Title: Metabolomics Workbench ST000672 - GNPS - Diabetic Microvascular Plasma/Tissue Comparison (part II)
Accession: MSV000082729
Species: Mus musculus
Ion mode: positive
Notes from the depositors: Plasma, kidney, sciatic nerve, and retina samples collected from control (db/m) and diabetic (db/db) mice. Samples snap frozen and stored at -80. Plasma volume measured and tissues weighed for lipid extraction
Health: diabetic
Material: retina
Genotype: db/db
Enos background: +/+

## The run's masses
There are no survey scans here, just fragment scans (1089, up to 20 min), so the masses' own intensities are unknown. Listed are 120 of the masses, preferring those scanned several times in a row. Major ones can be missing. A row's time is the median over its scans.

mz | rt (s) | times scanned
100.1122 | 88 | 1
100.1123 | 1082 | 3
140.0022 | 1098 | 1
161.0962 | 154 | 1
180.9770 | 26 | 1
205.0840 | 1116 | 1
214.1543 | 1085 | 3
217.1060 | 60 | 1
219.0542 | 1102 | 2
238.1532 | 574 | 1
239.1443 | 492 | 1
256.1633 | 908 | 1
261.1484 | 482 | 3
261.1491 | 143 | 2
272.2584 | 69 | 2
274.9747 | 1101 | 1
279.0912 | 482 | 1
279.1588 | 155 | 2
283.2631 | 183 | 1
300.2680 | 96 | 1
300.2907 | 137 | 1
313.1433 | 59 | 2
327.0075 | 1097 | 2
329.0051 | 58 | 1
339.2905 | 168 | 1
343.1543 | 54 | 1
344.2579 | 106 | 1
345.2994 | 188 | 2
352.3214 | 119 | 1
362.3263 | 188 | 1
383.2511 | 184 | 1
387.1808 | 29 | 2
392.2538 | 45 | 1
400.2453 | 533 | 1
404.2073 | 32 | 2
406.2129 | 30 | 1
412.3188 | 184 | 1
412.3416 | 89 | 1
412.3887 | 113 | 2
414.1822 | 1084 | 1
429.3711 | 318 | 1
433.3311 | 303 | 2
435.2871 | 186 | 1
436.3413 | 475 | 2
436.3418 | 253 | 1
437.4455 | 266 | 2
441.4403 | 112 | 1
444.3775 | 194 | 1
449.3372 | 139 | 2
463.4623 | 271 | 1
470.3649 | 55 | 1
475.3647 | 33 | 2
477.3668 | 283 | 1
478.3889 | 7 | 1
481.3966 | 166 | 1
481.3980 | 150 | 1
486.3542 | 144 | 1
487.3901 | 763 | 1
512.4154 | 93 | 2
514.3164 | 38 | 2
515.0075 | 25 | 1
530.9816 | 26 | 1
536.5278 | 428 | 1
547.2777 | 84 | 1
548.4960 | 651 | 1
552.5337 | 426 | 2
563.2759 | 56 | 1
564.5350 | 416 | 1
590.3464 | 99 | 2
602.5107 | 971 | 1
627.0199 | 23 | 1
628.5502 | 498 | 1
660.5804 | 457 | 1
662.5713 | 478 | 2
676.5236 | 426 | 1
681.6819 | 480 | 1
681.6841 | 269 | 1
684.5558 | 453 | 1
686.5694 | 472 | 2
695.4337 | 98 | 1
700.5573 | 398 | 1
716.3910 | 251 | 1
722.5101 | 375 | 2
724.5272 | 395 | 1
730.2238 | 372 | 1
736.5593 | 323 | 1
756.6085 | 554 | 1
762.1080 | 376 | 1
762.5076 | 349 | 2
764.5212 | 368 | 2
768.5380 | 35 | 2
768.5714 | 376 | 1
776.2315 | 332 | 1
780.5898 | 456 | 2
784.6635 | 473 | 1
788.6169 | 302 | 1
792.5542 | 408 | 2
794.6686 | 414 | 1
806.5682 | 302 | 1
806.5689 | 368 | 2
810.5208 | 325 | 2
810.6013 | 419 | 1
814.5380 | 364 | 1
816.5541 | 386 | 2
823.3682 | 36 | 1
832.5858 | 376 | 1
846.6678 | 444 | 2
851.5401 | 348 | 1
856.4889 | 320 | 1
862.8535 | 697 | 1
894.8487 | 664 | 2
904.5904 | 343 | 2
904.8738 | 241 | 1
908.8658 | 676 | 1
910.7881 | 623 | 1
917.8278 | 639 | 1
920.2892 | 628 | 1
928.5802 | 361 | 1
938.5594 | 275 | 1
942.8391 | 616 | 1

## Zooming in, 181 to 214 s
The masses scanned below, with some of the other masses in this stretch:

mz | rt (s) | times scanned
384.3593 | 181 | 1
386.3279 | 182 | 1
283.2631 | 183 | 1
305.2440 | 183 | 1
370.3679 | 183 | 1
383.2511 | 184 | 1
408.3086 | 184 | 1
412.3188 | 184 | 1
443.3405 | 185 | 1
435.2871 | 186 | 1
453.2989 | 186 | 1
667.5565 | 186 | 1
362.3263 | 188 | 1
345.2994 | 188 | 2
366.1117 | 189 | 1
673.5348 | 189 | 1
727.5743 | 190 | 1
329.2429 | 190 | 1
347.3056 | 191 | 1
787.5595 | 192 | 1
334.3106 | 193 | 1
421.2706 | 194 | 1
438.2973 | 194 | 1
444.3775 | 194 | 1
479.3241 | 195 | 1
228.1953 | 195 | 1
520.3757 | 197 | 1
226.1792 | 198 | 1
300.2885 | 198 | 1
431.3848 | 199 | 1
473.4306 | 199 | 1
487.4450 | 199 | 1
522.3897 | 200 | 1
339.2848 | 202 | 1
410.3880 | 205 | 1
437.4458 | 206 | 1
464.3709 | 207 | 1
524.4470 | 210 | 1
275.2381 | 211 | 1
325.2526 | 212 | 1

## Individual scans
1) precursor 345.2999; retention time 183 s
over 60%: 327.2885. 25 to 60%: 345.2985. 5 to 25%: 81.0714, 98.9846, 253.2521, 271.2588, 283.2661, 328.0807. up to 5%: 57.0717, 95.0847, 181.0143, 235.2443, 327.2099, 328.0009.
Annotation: A weak lead: MG 17:0, C20H40O4, [M+H]+. This scan alone may not settle the call.
Peak formulas, by exact mass: 345.2985 precursor; 327.2885 C20H39O3+ (loss of H2O); 253.2521 C17H33O+ (loss of C3H8O3)

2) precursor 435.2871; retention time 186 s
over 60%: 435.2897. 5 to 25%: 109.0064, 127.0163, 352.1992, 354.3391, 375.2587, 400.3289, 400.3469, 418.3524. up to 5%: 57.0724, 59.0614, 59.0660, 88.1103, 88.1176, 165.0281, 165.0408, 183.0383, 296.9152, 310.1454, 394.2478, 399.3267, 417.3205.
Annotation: Ion formula probably C22H44O6P+. Another ion of the same compound would help confirm this.

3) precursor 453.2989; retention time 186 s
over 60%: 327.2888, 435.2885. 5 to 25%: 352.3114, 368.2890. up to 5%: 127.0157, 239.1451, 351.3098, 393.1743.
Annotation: Likely formula C22H45O7P ([M+H]+, ion C22H46O7P+).
Peak formulas, by exact mass: 435.2885 C22H44O6P+ (loss of H2O); 327.2888 C20H39O3+ (loss of C2H7O4P); 127.0157 C2H8O4P+
Chance of each structure for C22H45O7P [M+H]+: CCCCCCCCCCCCCCCCC(=O)OCC(O)COP(=O)(OC)OC (in silico) (0.15); none of these (0.85)

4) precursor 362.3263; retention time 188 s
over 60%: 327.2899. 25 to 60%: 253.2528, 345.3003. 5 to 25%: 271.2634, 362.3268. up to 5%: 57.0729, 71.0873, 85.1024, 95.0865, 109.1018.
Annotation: Comes out with scan 1, and the two masses fit one molecule, C20H40O4, as [M+H]+ there and [M+NH4]+ here. Likely the lipid MG 17:0 (C20H40O4, [M+NH4]+).
Peak formulas, by exact mass: 362.3268 precursor; 345.3003 C20H41O4+ (loss of NH3); 327.2899 C20H39O3+ (loss of H2O + NH3); 271.2634 C17H35O2+ (loss of C3H9NO2); 253.2528 C17H33O+; 95.0865 C7H11+

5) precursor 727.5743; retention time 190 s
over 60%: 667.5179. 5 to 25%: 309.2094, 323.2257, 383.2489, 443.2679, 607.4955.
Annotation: Tentative formulas, best first: C41H80N2O6P+ 0.43. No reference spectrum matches.

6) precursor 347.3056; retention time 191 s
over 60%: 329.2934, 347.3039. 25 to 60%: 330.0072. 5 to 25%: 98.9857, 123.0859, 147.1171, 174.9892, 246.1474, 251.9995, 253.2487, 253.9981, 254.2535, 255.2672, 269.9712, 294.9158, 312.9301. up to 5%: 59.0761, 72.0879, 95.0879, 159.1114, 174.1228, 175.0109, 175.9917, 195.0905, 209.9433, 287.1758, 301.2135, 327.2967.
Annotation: Ion formula probably C22H39N2O+.
Peak formulas, by exact mass: 347.3039 precursor; 329.2934 C22H37N2+ (loss of H2O); 255.2672 C17H35O+ (loss of C5H4N2); 147.1171 C11H15+

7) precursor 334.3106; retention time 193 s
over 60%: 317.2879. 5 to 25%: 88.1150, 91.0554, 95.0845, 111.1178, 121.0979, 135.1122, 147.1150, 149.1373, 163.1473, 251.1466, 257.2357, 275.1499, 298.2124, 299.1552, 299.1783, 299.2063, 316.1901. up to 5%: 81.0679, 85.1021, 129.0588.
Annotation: Fragments with one fitting formula: 111.1178 C8H15+, 91.0554 C7H7+. Formula: undetermined. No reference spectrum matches.

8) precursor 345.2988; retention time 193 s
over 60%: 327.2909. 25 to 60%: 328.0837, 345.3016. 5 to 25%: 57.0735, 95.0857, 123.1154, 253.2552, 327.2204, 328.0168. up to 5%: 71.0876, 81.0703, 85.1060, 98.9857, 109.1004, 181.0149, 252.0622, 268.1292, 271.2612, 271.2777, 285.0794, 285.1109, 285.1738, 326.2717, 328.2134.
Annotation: Appears at about the same time as scan 4, and together they fit one molecule, C20H40O4, as [M+NH4]+ there and [M+H]+ here. A weak lead: MG 17:0, C20H40O4, [M+H]+. This scan alone may not settle the call.
Peak formulas, by exact mass: 345.3016 precursor; 327.2909 C20H39O3+ (loss of H2O); 95.0857 C7H11+

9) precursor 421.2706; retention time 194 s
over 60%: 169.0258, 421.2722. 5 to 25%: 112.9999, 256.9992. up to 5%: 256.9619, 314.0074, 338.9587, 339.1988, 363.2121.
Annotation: Tentative formulas, best first: C21H42O6P+ 0.18. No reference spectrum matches.

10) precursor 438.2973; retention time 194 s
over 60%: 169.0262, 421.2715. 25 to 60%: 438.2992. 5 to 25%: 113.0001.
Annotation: Losses from the precursor: NH3 to 421.2715. Tentative formulas, best first: C21H45NO6P+ 0.81. Assuming C21H45NO6P+: fragment formulas: 421.2715 C21H42O6P+, 169.0262 C4H10O5P+, 113.0001 CH6O4P+. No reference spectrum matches.

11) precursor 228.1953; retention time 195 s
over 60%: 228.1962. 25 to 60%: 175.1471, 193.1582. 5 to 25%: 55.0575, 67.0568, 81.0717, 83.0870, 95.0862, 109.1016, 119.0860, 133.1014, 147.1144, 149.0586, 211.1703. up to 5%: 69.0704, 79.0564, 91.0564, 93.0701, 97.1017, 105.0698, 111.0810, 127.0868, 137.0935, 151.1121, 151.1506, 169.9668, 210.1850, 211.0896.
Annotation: The ion is C13H26NO2+.
Peak formulas, by exact mass: 228.1962 precursor; 211.1703 C13H23O2+ (loss of NH3); 210.1850 C13H24NO+ (loss of H2O); 193.1582 C13H21O+ (loss of H2O + NH3); 151.1121 C10H15O+; 133.1014 C10H13+; 119.0860 C9H11+; 111.0810 C7H11O+ (loss of C6H15NO); 109.1016 C8H13+ (loss of C5H13NO2); 105.0698 C8H9+; 97.1017 C7H13+ (loss of C6H13NO2); 95.0862 C7H11+ (loss of C6H15NO2); 93.0701 C7H9+; 69.0704 C5H9+ (loss of C8H17NO2)

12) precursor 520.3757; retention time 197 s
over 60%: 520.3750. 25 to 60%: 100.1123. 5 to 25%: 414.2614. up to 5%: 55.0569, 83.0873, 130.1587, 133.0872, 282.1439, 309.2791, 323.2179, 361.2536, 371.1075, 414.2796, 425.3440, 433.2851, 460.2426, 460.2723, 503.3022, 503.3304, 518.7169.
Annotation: Fragments with one fitting formula: 130.1587 C8H20N+, 100.1123 C6H14N+. Formula: undetermined. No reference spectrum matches.

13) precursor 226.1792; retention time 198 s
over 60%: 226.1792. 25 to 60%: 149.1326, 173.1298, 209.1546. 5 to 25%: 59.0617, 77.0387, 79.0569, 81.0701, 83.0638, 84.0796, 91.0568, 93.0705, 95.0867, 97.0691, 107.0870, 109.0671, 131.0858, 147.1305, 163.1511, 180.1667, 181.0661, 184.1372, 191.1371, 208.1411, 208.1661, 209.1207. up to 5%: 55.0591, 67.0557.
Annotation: The ion is C13H24NO2+.

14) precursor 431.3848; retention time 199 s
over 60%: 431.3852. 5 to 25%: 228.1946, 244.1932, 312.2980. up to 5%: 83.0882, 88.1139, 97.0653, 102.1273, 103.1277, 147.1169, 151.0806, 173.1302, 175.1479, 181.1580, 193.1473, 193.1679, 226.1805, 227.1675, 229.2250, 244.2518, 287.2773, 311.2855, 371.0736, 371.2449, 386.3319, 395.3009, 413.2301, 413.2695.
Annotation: Fragments with one fitting formula: 147.1169 C11H15+, 102.1273 C6H16N+, 97.0653 C6H9O+. Formula: undetermined. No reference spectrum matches.

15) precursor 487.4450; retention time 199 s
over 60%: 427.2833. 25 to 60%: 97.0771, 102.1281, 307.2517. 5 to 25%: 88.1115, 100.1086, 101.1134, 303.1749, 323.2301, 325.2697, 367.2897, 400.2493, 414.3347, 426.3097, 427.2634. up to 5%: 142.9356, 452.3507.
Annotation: Fragments with one fitting formula: 102.1281 C6H16N+, 97.0771 C5H9N2+, 88.1115 C5H14N+. Formula: undetermined. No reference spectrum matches.

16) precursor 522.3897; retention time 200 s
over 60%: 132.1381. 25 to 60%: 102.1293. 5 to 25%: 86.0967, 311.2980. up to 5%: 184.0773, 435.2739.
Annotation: Fragments with one fitting formula: 132.1381 C7H18NO+, 86.0967 C5H12N+. Formula: undetermined. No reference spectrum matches.

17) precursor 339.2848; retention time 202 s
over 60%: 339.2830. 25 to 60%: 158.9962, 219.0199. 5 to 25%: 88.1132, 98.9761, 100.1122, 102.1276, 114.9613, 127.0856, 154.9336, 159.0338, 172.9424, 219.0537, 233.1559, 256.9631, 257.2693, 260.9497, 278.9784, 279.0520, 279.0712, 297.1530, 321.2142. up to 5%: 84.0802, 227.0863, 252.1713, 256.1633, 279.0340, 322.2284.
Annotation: Fragments with one fitting formula: 102.1276 C6H16N+, 100.1122 C6H14N+, 88.1132 C5H14N+, 84.0802 C5H10N+. Formula: undetermined. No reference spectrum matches.

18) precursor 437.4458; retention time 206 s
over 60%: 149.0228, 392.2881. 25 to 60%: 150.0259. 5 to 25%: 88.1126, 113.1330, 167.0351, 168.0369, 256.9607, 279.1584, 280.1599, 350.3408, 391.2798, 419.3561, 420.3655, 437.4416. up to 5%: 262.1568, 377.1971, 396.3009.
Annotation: Fragments with one fitting formula: 113.1330 C8H17+, 88.1126 C5H14N+. Formula: undetermined. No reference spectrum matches.

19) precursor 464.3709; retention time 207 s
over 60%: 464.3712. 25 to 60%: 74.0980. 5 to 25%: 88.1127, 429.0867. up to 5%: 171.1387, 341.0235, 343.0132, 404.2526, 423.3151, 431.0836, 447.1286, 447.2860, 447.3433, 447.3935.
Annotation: Ion formula probably C28H50NO4+. This scan alone may not settle the call.

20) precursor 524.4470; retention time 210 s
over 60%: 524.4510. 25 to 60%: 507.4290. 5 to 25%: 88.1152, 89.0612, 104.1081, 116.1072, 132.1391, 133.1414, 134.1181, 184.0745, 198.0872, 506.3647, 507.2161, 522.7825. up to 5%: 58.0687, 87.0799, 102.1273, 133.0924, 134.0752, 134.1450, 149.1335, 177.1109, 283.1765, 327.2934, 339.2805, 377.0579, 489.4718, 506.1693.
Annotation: Fragments with one fitting formula: 149.1335 C11H17+, 134.1181 C6H16NO2+, 132.1391 C7H18NO+, 104.1081 C5H14NO+, 102.1273 C6H16N+. Formula: undetermined. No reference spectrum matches.

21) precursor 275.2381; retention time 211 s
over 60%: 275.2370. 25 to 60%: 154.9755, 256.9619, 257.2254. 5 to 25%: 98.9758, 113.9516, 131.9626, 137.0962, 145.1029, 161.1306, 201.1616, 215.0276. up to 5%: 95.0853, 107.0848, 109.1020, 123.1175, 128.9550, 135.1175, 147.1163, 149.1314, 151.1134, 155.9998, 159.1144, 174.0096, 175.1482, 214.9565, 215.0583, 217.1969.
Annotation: Ion formula probably C19H31O+.

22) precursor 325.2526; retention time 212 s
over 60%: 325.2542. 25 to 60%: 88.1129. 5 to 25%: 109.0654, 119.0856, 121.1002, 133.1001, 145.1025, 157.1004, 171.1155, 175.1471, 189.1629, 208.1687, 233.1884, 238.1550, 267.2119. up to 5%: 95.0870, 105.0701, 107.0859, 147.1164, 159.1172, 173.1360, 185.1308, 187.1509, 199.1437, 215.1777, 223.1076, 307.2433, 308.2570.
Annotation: Ion formula probably C23H33O+. This spectrum alone may not be enough to confirm it.

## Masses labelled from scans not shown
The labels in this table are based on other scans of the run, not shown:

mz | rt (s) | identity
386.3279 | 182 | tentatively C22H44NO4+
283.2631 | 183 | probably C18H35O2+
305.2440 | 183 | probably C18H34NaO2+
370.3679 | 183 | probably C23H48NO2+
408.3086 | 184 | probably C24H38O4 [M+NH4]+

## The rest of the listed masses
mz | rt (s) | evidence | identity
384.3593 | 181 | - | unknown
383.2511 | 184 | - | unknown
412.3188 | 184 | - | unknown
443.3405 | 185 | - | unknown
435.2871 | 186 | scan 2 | tentatively C22H44O6P+
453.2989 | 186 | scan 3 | probably C22H45O7P [M+H]+
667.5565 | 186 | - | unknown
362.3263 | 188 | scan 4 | likely MG 17:0, C20H40O4 [M+NH4]+
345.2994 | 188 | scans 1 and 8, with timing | probably [M+H]+ of the molecule that gives 362.3263 (likely MG 17:0)
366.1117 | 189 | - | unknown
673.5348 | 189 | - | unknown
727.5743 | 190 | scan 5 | unknown
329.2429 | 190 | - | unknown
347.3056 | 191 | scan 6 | tentatively C22H39N2O+
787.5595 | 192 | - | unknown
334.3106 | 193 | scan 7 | unknown
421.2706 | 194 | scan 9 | unknown
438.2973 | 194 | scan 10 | unknown
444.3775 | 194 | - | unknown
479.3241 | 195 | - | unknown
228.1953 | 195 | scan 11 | C13H26NO2+
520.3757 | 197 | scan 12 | unknown
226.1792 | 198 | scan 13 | probably C13H24NO2+
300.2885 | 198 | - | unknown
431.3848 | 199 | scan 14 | unknown
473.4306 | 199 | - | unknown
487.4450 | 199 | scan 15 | unknown
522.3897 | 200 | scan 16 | unknown
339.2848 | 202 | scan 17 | unknown
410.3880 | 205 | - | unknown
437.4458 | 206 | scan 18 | unknown
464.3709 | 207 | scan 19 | tentatively C28H50NO4+
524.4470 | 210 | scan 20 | unknown
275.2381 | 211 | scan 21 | tentatively C19H31O+
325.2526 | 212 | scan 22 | tentatively C23H33O+

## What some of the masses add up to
- At 188 s, 2 masses probably come from one molecule, likely MG 17:0 (C20H40O4): 362.3263 [M+NH4]+ and 345.2994 [M+H]+.